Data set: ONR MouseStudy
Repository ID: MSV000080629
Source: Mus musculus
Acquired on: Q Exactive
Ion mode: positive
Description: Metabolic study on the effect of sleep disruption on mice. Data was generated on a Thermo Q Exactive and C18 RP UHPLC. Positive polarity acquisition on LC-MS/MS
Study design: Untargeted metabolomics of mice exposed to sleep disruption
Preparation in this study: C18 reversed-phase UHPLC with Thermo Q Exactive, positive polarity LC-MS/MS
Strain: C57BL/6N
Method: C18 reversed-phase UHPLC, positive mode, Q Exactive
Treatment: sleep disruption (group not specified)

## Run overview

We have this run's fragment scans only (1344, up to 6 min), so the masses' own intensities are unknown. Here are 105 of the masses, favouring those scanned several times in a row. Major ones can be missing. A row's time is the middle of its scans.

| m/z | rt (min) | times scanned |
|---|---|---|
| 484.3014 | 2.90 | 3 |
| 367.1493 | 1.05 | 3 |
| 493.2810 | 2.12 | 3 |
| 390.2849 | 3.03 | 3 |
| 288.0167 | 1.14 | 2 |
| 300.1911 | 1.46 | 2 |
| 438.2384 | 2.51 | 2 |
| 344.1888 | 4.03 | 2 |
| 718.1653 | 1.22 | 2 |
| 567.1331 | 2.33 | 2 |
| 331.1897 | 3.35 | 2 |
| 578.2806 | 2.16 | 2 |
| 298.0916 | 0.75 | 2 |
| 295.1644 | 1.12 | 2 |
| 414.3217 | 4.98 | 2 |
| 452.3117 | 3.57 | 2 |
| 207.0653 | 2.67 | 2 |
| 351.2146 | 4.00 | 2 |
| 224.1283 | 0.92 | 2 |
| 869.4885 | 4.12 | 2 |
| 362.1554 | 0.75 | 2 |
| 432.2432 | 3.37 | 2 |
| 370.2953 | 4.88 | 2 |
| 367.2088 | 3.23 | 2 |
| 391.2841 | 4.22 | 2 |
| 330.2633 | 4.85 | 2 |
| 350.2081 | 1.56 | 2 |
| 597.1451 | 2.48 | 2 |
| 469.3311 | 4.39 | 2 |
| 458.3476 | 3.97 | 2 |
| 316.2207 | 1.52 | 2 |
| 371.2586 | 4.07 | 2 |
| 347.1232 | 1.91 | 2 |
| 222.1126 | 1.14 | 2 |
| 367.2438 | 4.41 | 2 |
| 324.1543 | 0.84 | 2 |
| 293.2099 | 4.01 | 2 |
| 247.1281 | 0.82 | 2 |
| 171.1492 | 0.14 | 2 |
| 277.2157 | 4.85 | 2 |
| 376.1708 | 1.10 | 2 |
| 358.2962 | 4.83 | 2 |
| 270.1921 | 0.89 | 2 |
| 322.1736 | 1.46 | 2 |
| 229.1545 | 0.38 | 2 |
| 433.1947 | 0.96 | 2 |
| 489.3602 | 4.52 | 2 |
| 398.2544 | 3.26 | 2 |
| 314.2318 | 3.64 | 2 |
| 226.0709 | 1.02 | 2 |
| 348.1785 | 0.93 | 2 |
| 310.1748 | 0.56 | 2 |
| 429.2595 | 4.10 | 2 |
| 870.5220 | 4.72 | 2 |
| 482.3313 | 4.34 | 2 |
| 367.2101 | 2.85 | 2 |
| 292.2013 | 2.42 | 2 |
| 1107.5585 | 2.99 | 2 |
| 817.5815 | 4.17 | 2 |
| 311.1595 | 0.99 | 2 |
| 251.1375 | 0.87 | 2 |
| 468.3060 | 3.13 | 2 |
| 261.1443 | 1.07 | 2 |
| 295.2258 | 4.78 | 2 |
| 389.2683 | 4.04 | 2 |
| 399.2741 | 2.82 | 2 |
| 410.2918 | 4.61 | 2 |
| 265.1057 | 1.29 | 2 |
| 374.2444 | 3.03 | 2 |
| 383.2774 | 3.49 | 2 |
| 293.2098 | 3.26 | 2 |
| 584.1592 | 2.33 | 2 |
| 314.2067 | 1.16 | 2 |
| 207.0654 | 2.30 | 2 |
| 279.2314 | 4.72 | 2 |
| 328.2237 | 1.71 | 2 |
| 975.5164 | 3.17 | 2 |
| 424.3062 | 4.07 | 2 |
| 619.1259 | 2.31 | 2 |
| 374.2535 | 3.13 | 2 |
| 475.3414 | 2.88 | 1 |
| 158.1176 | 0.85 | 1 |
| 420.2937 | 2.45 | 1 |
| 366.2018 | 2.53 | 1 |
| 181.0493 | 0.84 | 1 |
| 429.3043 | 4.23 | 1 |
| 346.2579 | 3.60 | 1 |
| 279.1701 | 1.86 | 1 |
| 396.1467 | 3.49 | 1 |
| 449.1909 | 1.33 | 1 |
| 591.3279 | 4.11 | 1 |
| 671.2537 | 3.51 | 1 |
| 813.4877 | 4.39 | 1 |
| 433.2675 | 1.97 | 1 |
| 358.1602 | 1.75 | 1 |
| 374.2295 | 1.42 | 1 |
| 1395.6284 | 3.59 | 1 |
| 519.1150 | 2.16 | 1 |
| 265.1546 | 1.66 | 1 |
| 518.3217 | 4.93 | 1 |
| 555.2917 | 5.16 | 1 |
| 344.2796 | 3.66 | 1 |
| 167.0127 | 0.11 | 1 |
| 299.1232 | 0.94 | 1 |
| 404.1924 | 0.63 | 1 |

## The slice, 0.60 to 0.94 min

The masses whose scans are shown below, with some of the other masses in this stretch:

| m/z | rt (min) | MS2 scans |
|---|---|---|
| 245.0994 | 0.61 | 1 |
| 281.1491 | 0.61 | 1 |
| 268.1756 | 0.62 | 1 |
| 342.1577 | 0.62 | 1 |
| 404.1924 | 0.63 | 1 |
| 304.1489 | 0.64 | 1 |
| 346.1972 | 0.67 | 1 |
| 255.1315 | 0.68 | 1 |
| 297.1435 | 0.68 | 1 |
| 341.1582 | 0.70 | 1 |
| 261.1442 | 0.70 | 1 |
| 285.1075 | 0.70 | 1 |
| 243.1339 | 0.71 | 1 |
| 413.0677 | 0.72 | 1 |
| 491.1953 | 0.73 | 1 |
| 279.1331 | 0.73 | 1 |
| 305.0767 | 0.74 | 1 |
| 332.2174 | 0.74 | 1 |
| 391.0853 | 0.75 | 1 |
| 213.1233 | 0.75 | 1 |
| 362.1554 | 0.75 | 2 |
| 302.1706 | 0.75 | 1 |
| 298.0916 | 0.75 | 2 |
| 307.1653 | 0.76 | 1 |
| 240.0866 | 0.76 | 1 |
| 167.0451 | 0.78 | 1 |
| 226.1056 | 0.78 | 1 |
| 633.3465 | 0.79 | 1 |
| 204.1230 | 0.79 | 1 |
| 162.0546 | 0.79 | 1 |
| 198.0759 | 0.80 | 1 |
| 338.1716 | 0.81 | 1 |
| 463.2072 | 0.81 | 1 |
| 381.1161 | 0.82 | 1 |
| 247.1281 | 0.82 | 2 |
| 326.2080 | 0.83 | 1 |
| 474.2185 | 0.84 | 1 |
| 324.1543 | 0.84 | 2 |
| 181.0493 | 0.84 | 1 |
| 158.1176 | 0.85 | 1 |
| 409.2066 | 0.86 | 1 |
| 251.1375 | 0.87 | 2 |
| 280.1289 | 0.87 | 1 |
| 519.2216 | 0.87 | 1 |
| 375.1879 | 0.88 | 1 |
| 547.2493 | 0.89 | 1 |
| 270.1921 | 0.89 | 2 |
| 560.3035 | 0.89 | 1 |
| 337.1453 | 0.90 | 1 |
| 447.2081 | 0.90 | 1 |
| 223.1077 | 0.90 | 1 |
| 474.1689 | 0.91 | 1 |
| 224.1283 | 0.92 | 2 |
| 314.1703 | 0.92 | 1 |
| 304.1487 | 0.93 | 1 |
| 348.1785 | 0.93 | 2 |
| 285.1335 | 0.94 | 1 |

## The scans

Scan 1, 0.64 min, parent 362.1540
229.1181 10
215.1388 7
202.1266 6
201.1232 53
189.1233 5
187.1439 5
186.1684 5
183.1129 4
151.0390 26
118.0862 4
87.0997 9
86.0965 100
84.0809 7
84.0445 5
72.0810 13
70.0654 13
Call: C14H24N3O8+; most likely C14H23N3O8 as [M+H]+. No structure assigned. (p = 0.95).
Peak formulas, by exact mass: 70.0654 C4H8N+ | 72.0810 C4H10N+ | 84.0445 C4H6NO+ | 84.0809 C5H10N+ | 86.0965 C5H12N+ | 118.0862 C5H12NO2+ | 151.0390 C8H7O3+ | 183.1129 C9H15N2O2+ | 187.1439 C9H19N2O2+ | 189.1233 C8H17N2O3+ | 201.1232 C9H17N2O3+ | 215.1388 C10H19N2O3+ | 229.1181 C10H17N2O4+
Ranked candidates for C14H23N3O8 [M+H]+: Asp-Ile-Asp, CCC(C)C(NC(=O)C(N)CC(=O)O)C(=O)NC(CC(=O)O)C(=O)O 0.10 | Asp-Leu-Asp, CC(C)CC(NC(=O)C(N)CC(=O)O)C(=O)NC(CC(=O)O)C(=O)O 0.08 | CC(C)CC(NC(=O)CC(N)C(=O)O)C(=O)NC(CC(=O)O)C(=O)O (in silico) 0.04 | something else 0.78

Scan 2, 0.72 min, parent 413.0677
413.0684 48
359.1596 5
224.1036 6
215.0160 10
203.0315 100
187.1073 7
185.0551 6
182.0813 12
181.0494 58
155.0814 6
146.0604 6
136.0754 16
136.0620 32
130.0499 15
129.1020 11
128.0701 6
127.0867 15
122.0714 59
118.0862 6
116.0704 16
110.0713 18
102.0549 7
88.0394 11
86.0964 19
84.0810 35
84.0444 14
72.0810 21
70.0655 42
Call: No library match. No formula scored well. Fragments with one fitting formula: 130.0499 C5H8NO3+, 127.0867 C6H11N2O+, 118.0862 C5H12NO2+, 116.0704 C5H10NO2+, 110.0713 C5H8N3+, 102.0549 C4H8NO2+, 88.0394 C3H6NO2+, 86.0964 C5H12N+, 84.0810 C5H10N+, 84.0444 C4H6NO+, 72.0810 C4H10N+, 70.0655 C4H8N+.

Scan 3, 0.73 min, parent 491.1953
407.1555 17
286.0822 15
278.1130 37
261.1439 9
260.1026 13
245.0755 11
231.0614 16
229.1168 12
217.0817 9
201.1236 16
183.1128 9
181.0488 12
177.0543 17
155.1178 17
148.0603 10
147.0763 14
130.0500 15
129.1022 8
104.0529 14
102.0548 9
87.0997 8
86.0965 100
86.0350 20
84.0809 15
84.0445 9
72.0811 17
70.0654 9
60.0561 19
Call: Ion formula probably C19H31N4O11+. (p = 0.73).
Peak formulas, by exact mass: 70.0654 C4H8N+ | 72.0811 C4H10N+ | 84.0445 C4H6NO+ | 84.0809 C5H10N+ | 86.0965 C5H12N+ | 102.0548 C4H8NO2+ | 129.1022 C6H13N2O+ | 130.0500 C5H8NO3+ | 147.0763 C5H11N2O3+ | 148.0603 C5H10NO4+ | 155.1178 C8H15N2O+ | 177.0543 C10H9O3+ | 181.0488 C9H9O4+ | 183.1128 C9H15N2O2+ | 201.1236 C9H17N2O3+ | 217.0817 C8H13N2O5+ | 231.0614 C8H11N2O6+ | 245.0755 C9H13N2O6+ | 260.1026 C13H14N3O3+ | 261.1439 C11H21N2O5+ | 278.1130 C13H16N3O4+ | 286.0822 C16H14O5+•
Ranked candidates for C19H30N4O11 [M+H]+: CC(C)CC(NC(=O)C(CC(=O)O)NC(=O)C(N)CC(=O)O)C(=O)NC(CCC(=O)O)C(=O)O (in silico) 0.14 | something else 0.86

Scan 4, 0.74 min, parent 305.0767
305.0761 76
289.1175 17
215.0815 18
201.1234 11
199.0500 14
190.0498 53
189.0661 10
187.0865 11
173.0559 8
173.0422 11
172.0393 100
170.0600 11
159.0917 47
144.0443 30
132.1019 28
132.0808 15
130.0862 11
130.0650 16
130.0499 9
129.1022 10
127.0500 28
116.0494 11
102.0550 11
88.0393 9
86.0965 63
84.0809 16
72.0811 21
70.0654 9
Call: C14H13N2O6+; most likely C14H12N2O6 as [M+H]+. No structure assigned. (p = 0.96).
Peak formulas, by exact mass: 70.0654 C4H8N+ | 88.0393 C3H6NO2+ | 102.0550 C4H8NO2+ | 116.0494 C8H6N+ | 127.0500 C5H7N2O2+ | 130.0499 C5H8NO3+ | 130.0650 C9H8N+ | 132.0808 C9H10N+ | 144.0443 C9H6NO+ | 159.0917 C10H11N2+ | 170.0600 C11H8NO+ | 172.0393 C10H6NO2+ | 173.0559 C6H9N2O4+ | 187.0865 C11H11N2O+ | 189.0661 C10H9N2O2+ | 190.0498 C10H8NO3+ | 199.0500 C11H7N2O2+ | 215.0815 C12H11N2O2+ (loss of C2H2O4) | 305.0761 precursor
Ranked candidates for C14H12N2O6 [M+H]+: N#CC(=Cc1ccc(O)cc1)C(=O)NC(CC(=O)O)C(=O)O (in silico) 0.06 | 2-(2-oxo-1,2-dihydroquinoline-4-carboxamido)succinic acid, O=C(O)CC(NC(=O)c1cc(O)nc2ccccc12)C(=O)O 0.05 | something else 0.89

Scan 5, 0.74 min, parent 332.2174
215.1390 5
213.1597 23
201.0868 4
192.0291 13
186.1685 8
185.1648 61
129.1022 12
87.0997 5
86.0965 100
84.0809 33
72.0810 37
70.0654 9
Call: C15H30N3O5+; most likely C15H29N3O5 as [M+H]+. No structure assigned. (p = 0.97).
Peak formulas, by exact mass: 70.0654 C4H8N+ | 72.0810 C4H10N+ | 84.0809 C5H10N+ | 86.0965 C5H12N+ | 129.1022 C6H13N2O+ | 185.1648 C10H21N2O+ | 201.0868 C8H13N2O4+ | 213.1597 C11H21N2O2+ | 215.1390 C10H19N2O3+
Ranked candidates for C15H29N3O5 [M+H]+: Leu-Val-Thr, CC(C)CC(N)C(=O)NC(C(=O)NC(C(=O)O)C(C)O)C(C)C 0.09 | Ile-Val-Thr, CCC(C)C(N)C(=O)NC(C(=O)NC(C(=O)O)C(C)O)C(C)C 0.03 | something else 0.88

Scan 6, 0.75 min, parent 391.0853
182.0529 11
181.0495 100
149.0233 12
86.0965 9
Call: C15H19O12+; most likely C15H18O12 as [M+H]+. No structure assigned. (p = 0.90).
Peak formulas, by exact mass: 149.0233 C8H5O3+ | 181.0495 C9H9O4+
Ranked candidates for C15H18O12 [M+H]+: COc1cc(C(=O)OC(C(=O)O)C(O)C(O)C(O)C(=O)O)cc(OC)c1O (in silico) 0.16 | COc1cc(C(=O)O)cc(OC)c1OC(=O)C(O)C(O)C(O)C(O)C(=O)O (in silico) 0.04 | COC(=O)C(O)C(O)C(O)C(OC(=O)c1c(C)cc(O)c(O)c1O)C(=O)O 0.03 | something else 0.77

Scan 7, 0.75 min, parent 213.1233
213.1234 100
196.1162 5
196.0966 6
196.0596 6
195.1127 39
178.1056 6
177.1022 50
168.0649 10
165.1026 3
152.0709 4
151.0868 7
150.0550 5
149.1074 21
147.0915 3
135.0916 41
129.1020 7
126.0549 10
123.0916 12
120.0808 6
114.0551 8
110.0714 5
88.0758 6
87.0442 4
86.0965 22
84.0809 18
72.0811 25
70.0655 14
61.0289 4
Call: C10H17N2O3+; most likely C10H16N2O3 as [M+H]+. No structure assigned. (p = 0.94).
Peak formulas, by exact mass: 61.0289 C2H5O2+ | 70.0655 C4H8N+ | 72.0811 C4H10N+ | 84.0809 C5H10N+ | 86.0965 C5H12N+ | 87.0442 C4H7O2+ | 88.0758 C4H10NO+ | 114.0551 C5H8NO2+ (loss of C5H9NO) | 120.0808 C8H10N+ (loss of C2H7NO3) | 123.0916 C7H11N2+ (loss of C3H6O3) | 126.0549 C6H8NO2+ (loss of C4H9NO) | 129.1020 C6H13N2O+ (loss of C4H4O2) | 135.0916 C8H11N2+ (loss of C2H6O3) | 147.0915 C9H11N2+ | 149.1074 C9H13N2+ (loss of CH2O2 + H2O) | 150.0550 C8H8NO2+ | 151.0868 C8H11N2O+ (loss of C2H6O2) | 152.0709 C8H10NO2+ (loss of C2H7NO) | 165.1026 C9H13N2O+ (loss of CH4O2) | 168.0649 C8H10NO3+ (loss of C2H7N) | 177.1022 C10H13N2O+ (loss of 2 H2O) | 195.1127 C10H15N2O2+ (loss of H2O) | 196.0966 C10H14NO3+ (loss of NH3) | 213.1234 precursor

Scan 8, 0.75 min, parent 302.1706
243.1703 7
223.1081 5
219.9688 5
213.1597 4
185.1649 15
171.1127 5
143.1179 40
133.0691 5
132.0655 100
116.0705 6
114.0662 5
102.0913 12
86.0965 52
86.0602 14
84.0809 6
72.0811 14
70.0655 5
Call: C13H24N3O5+; most likely C13H23N3O5 as [M+H]+. No structure assigned. (p = 0.96). Likely class: Carboxylic acids and derivatives.
Peak formulas, by exact mass: 70.0655 C4H8N+ | 72.0811 C4H10N+ | 84.0809 C5H10N+ | 86.0602 C4H8NO+ | 86.0965 C5H12N+ | 102.0913 C5H12NO+ | 114.0662 C4H8N3O+ | 116.0705 C5H10NO2+ | 132.0655 C5H10NO3+ | 143.1179 C7H15N2O+ | 171.1127 C8H15N2O2+ | 185.1649 C10H21N2O+ | 213.1597 C11H21N2O2+ (loss of C2H3NO3) | 223.1081 C11H15N2O3+ | 243.1703 C12H23N2O3+ (loss of CHNO2)
Ranked candidates for C13H23N3O5 [M+H]+: CCC(C)C(NC(=O)CN)C(=O)N1CC(O)CC1C(=O)O (in silico) 0.15 | CC(C)CC(NC(=O)CN)C(=O)N1CC(O)CC1C(=O)O 0.13 | something else 0.72

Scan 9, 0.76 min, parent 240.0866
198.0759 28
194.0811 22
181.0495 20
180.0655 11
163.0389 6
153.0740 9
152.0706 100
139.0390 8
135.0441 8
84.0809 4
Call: Level 2: N-Acetyl-3-hydroxy-L-tyrosine | C11H13NO5 | [M+H]+ | c1(O)ccc(CC(NC(C)=O)C(=O)O)cc1O.
Peak formulas, by exact mass: 84.0809 C5H10N+ | 135.0441 C8H7O2+ | 139.0390 C7H7O3+ | 152.0706 C8H10NO2+ (loss of C3H4O3) | 163.0389 C9H7O3+ (loss of C2H7NO2) | 180.0655 C9H10NO3+ (loss of C2H4O2) | 181.0495 C9H9O4+ from *C(Cc1ccc(O)c(O)c1)C(=O)O | 194.0811 C10H12NO3+ (loss of CH2O2) | 198.0759 C9H12NO4+ (loss of C2H2O)

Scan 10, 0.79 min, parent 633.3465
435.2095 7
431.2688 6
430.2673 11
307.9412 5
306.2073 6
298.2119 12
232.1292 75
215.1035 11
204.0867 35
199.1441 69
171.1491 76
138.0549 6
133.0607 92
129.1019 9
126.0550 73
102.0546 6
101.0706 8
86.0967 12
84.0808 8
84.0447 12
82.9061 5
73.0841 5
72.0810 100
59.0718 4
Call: C27H49N6O11+; most likely C27H48N6O11 as [M+H]+. No structure assigned. (p = 0.99).
Peak formulas, by exact mass: 72.0810 C4H10N+ | 84.0447 C4H6NO+ | 84.0808 C5H10N+ | 86.0967 C5H12N+ | 101.0706 C4H9N2O+ | 102.0546 C4H8NO2+ | 126.0550 C6H8NO2+ | 129.1019 C6H13N2O+ | 133.0607 C4H9N2O3+ | 138.0549 C7H8NO2+ | 171.1491 C9H19N2O+ | 199.1441 C10H19N2O2+ | 204.0867 C8H14NO5+ | 232.1292 C9H18N3O4+ | 298.2119 C15H28N3O3+ | 306.2073 C18H28NO3+ | 431.2688 C16H39N4O9+ | 435.2095 C17H31N4O9+
Ranked candidates for C27H48N6O11 [M+H]+: CC(=O)NC1C(NC(=O)CC(NC(=O)C(NC(=O)C(NC(=O)C(N)C(C)C)C(C)C)C(C)C)C(=O)O)OC(CO)C(O)C1O (in silico) 0.19 | something else 0.81

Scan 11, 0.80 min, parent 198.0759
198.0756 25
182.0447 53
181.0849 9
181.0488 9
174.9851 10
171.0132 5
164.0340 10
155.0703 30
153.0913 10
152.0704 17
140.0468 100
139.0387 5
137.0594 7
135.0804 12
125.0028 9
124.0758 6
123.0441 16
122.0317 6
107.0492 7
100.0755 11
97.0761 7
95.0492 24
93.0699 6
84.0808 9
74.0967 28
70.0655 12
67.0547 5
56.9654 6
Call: Composition C9H12NO4+; not identified further. (p = 1.00).
Peak formulas, by exact mass: 67.0547 C5H7+ | 70.0655 C4H8N+ | 84.0808 C5H10N+ | 93.0699 C7H9+ | 95.0492 C6H7O+ | 100.0755 C5H10NO+ (loss of C4H2O3) | 107.0492 C7H7O+ (loss of C2H5NO3) | 123.0441 C7H7O2+ (loss of C2H5NO2) | 124.0758 C7H10NO+ (loss of C2H2O3) | 137.0594 C8H9O2+ (loss of CH3NO2) | 139.0387 C7H7O3+ (loss of C2H5NO) | 140.0468 C7H8O3+• | 152.0704 C8H10NO2+ (loss of CH2O2) | 155.0703 C8H11O3+ (loss of HNCO) | 164.0340 C8H6NO3+ | 181.0488 C9H9O4+ (loss of NH3) | 182.0447 C8H8NO4+ (loss of CH4) | 198.0756 precursor

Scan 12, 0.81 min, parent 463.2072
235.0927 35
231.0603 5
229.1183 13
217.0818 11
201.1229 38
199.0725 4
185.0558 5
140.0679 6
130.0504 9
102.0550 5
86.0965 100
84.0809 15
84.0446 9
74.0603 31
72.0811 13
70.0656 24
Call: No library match. Candidate ion formulas, none certain: C23H31N2O8+, score 0.64. If right, neutral C23H30N2O8, [M+H]+. Under C23H31N2O8+: peaks explained: 235.0927 C8H15N2O6+, 231.0603 C8H11N2O6+, 229.1183 C10H17N2O4+, 217.0818 C8H13N2O5+, 201.1229 C9H17N2O3+, 185.0558 C7H9N2O4+, 130.0504 C5H8NO3+, 102.0550 C4H8NO2+, 86.0965 C5H12N+, 84.0809 C5H10N+, 84.0446 C4H6NO+, 74.0603 C3H8NO+, 72.0811 C4H10N+, 70.0656 C4H8N+.

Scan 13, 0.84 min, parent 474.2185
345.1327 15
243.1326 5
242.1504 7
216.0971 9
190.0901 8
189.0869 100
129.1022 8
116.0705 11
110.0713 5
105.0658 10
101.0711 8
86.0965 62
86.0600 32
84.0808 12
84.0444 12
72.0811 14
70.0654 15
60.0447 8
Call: C19H32N5O9+; most likely C19H31N5O9 as [M+H]+. No structure assigned. (p = 0.93).
Peak formulas, by exact mass: 60.0447 C2H6NO+ | 70.0654 C4H8N+ | 72.0811 C4H10N+ | 84.0444 C4H6NO+ | 84.0808 C5H10N+ | 86.0600 C4H8NO+ | 86.0965 C5H12N+ | 101.0711 C4H9N2O+ | 105.0658 C3H9N2O2+ | 110.0713 C5H8N3+ | 116.0705 C5H10NO2+ | 129.1022 C6H13N2O+ | 189.0869 C7H13N2O4+ | 216.0971 C8H14N3O4+ | 242.1504 C11H20N3O3+ | 345.1327 C17H19N3O5+•

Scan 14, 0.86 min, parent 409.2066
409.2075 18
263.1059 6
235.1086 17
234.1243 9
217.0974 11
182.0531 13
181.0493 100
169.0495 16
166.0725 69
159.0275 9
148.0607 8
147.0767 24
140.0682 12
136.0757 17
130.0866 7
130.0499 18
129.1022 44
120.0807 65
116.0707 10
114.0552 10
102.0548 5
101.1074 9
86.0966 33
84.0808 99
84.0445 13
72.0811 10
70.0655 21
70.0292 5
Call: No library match. No formula scored well. Fragments with one fitting formula: 147.0767 C5H11N2O3+, 136.0757 C8H10NO+, 130.0866 C6H12NO2+, 130.0499 C5H8NO3+, 120.0807 C8H10N+, 116.0707 C5H10NO2+, 114.0552 C5H8NO2+, 101.1074 C5H13N2+, 86.0966 C5H12N+, 84.0808 C5H10N+, 84.0445 C4H6NO+, 72.0811 C4H10N+, 70.0655 C4H8N+.

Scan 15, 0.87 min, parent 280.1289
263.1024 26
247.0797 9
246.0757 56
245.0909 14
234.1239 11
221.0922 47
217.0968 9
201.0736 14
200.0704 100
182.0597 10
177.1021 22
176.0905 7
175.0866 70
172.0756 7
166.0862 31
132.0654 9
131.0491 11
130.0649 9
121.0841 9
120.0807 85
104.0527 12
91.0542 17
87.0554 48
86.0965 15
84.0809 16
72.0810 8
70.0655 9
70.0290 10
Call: Putatively asparaginyl-phenylalanine (C13H17N3O4, [M+H]+): NC(=O)CC(N)C(=O)NC(Cc1ccccc1)C(=O)O.
Peak formulas, by exact mass: 70.0290 C3H4NO+ | 70.0655 C4H8N+ | 72.0810 C4H10N+ | 84.0809 C5H10N+ | 86.0965 C5H12N+ | 87.0554 C3H7N2O+ | 91.0542 C7H7+ benzyl/tropylium | 120.0807 C8H10N+ phenylalanine immonium | 130.0649 C9H8N+ | 131.0491 C9H7O+ | 166.0862 C9H12NO2+ from *NC(Cc1ccccc1)C(=O)O | 172.0756 C11H10NO+ | 175.0866 C10H11N2O+ | 177.1021 C10H13N2O+ | 182.0597 C12H8NO+ | 200.0704 C12H10NO2+ | 217.0968 C12H13N2O2+ (loss of CH5NO2) | 221.0922 C11H13N2O3+ from *C(N)C(=O)NC(Cc1ccccc1)C(=O)O | 234.1239 C12H16N3O2+ (loss of CH2O2) | 245.0909 C13H13N2O3+ (loss of H2O + NH3) | 263.1024 C13H15N2O4+ (loss of NH3)

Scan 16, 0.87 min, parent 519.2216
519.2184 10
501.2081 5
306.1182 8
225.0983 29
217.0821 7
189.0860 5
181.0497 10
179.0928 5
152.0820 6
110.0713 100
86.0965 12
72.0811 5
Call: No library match. Candidate ion formulas, none certain: C21H36N4O9P+, score 0.37. Fragments with one fitting formula: 110.0713 C5H8N3+, 86.0965 C5H12N+.

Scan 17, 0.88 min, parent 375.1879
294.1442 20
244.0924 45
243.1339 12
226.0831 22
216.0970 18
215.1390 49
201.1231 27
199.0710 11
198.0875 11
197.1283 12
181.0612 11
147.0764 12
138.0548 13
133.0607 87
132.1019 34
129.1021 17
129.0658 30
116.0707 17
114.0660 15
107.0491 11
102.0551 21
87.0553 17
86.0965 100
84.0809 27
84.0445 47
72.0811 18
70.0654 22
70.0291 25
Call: C15H27N4O7+; most likely C15H26N4O7 as [M+H]+. No structure assigned. (p = 0.98).
Peak formulas, by exact mass: 70.0291 C3H4NO+ | 70.0654 C4H8N+ | 72.0811 C4H10N+ | 84.0445 C4H6NO+ | 84.0809 C5H10N+ | 86.0965 C5H12N+ | 87.0553 C3H7N2O+ | 102.0551 C4H8NO2+ | 107.0491 C7H7O+ | 114.0660 C4H8N3O+ | 116.0707 C5H10NO2+ | 129.0658 C5H9N2O2+ | 129.1021 C6H13N2O+ | 132.1019 C6H14NO2+ | 133.0607 C4H9N2O3+ | 138.0548 C7H8NO2+ | 147.0764 C5H11N2O3+ | 181.0612 C8H9N2O3+ | 197.1283 C10H17N2O2+ | 198.0875 C8H12N3O3+ | 199.0710 C8H11N2O4+ | 201.1231 C9H17N2O3+ | 215.1390 C10H19N2O3+ | 216.0970 C8H14N3O4+ | 226.0831 C9H12N3O4+ | 243.1339 C11H19N2O4+ | 244.0924 C9H14N3O5+ | 294.1442 C14H20N3O4+

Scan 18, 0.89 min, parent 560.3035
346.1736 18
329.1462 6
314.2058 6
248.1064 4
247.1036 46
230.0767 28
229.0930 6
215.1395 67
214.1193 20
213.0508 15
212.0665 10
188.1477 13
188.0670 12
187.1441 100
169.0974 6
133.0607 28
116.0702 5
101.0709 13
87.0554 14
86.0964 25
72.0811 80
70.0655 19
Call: C23H42N7O9+; most likely C23H41N7O9 as [M+H]+. No structure assigned. (p = 0.97).
Peak formulas, by exact mass: 70.0655 C4H8N+ | 72.0811 C4H10N+ | 86.0964 C5H12N+ | 87.0554 C3H7N2O+ | 101.0709 C4H9N2O+ | 116.0702 C5H10NO2+ | 133.0607 C4H9N2O3+ | 169.0974 C8H13N2O2+ | 187.1441 C9H19N2O2+ | 212.0665 C8H10N3O4+ | 214.1193 C9H16N3O3+ | 215.1395 C10H19N2O3+ | 230.0767 C8H12N3O5+ | 247.1036 C8H15N4O5+ | 329.1462 C13H21N4O6+

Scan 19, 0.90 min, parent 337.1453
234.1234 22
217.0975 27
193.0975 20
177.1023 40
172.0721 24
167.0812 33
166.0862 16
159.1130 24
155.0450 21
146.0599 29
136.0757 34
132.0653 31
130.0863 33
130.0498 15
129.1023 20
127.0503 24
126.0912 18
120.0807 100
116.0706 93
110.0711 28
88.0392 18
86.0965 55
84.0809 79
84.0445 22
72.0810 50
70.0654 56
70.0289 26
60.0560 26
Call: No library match. No formula scored well. Fragments with one fitting formula: 136.0757 C8H10NO+, 132.0653 C5H10NO3+, 130.0863 C6H12NO2+, 130.0498 C5H8NO3+, 129.1023 C6H13N2O+, 127.0503 C5H7N2O2+, 120.0807 C8H10N+, 116.0706 C5H10NO2+, 110.0711 C5H8N3+, 88.0392 C3H6NO2+, 86.0965 C5H12N+, 84.0809 C5H10N+, 84.0445 C4H6NO+, 72.0810 C4H10N+, 70.0654 C4H8N+, 70.0289 C3H4NO+.

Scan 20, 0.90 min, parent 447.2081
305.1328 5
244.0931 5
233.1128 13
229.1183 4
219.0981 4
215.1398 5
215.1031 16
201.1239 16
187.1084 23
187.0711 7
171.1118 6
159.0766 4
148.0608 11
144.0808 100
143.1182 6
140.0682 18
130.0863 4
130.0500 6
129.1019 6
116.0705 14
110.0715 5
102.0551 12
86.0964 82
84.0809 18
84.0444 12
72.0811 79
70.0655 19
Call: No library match. Candidate ion formulas, none certain: C18H31N4O9+, score 0.30. Fragments with one fitting formula: 144.0808 C10H10N+, 143.1182 C7H15N2O+, 130.0500 C5H8NO3+, 116.0705 C5H10NO2+, 102.0551 C4H8NO2+, 86.0964 C5H12N+, 84.0809 C5H10N+, 84.0444 C4H6NO+, 72.0811 C4H10N+, 70.0655 C4H8N+.

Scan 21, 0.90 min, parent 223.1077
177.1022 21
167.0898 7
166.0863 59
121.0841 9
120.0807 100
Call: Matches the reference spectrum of Glycyl-L-phenylalanine. Formula C11H14N2O3, ion [M+H]+, structure NCC(=O)NC(Cc1ccccc1)C(=O)O.
Peak formulas, by exact mass: 120.0807 C8H10N+ phenylalanine immonium | 166.0863 C9H12NO2+ from *NC(Cc1ccccc1)C(=O)O | 177.1022 C10H13N2O+ (loss of CH2O2)

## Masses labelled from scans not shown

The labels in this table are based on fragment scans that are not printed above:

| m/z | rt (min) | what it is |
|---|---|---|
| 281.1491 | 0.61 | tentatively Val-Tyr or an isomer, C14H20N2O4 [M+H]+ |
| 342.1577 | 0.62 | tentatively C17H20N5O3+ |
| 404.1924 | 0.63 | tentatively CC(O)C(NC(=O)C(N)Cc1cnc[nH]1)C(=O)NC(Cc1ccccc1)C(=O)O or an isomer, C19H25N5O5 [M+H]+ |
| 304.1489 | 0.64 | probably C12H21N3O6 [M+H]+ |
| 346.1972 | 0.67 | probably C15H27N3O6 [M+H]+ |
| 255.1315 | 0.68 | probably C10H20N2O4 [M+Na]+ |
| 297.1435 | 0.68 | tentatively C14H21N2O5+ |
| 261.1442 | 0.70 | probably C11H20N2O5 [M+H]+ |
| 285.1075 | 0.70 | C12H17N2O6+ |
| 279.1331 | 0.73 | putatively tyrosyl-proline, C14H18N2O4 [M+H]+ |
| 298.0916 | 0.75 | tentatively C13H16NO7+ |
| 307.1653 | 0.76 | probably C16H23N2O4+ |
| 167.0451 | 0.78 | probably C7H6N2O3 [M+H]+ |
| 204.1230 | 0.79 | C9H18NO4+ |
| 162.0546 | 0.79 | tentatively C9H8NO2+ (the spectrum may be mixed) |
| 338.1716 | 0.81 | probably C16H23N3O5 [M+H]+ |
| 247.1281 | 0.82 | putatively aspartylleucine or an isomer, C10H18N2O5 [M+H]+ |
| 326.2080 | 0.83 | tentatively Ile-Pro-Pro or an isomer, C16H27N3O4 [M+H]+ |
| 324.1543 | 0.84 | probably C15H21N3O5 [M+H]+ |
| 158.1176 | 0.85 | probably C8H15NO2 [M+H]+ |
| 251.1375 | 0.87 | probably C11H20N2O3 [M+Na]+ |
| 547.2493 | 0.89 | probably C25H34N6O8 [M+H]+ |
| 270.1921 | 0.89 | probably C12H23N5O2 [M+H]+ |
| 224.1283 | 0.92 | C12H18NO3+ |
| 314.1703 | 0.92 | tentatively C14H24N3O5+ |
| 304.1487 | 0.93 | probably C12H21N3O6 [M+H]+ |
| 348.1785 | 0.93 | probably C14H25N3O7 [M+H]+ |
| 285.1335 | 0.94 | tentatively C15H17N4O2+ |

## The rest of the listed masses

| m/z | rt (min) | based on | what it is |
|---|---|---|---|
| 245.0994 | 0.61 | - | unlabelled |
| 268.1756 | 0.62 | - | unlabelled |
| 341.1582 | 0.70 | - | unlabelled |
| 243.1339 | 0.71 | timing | probably [M+H-H2O]+ of the molecule that gives 261.1442 (C11H20N2O5) |
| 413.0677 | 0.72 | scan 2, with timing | probably [M+Na]+ of the molecule that gives 391.0853 (C15H18O12) |
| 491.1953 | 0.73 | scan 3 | tentatively C19H31N4O11+ |
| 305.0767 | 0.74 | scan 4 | probably C14H12N2O6 [M+H]+ |
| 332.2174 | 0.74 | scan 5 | probably C15H29N3O5 [M+H]+ |
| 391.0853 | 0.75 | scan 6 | probably C15H18O12 [M+H]+ |
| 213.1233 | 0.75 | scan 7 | probably C10H16N2O3 [M+H]+ |
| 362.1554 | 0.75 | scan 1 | probably C14H23N3O8 [M+H]+ |
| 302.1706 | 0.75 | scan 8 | probably C13H23N3O5 [M+H]+ |
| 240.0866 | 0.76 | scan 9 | putatively N-Acetyl-3-hydroxy-L-tyrosine, C11H13NO5 [M+H]+ |
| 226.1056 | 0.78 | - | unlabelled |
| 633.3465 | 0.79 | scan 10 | probably C27H48N6O11 [M+H]+ |
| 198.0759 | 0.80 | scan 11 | C9H12NO4+ |
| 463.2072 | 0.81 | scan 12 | unlabelled |
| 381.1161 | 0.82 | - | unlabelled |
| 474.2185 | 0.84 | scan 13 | probably C19H31N5O9 [M+H]+ |
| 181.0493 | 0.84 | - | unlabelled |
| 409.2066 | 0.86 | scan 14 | unlabelled |
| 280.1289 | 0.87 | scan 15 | putatively asparaginyl-phenylalanine, C13H17N3O4 [M+H]+ |
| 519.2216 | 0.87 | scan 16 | unlabelled |
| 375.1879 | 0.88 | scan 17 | probably C15H26N4O7 [M+H]+ |
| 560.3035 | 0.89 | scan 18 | probably C23H41N7O9 [M+H]+ |
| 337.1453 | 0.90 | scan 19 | unlabelled |
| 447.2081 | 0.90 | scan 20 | unlabelled |
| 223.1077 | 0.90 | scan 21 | putatively Glycyl-L-phenylalanine, C11H14N2O3 [M+H]+ |
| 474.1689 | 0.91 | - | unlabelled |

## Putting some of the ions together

- At 0.70 min, 2 masses probably come from one molecule, C11H20N2O5: 261.1442 [M+H]+ and 243.1339 [M+H-H2O]+.
- At 0.75 min, 2 masses probably come from one molecule, C15H18O12: 391.0853 [M+H]+ and 413.0677 [M+Na]+.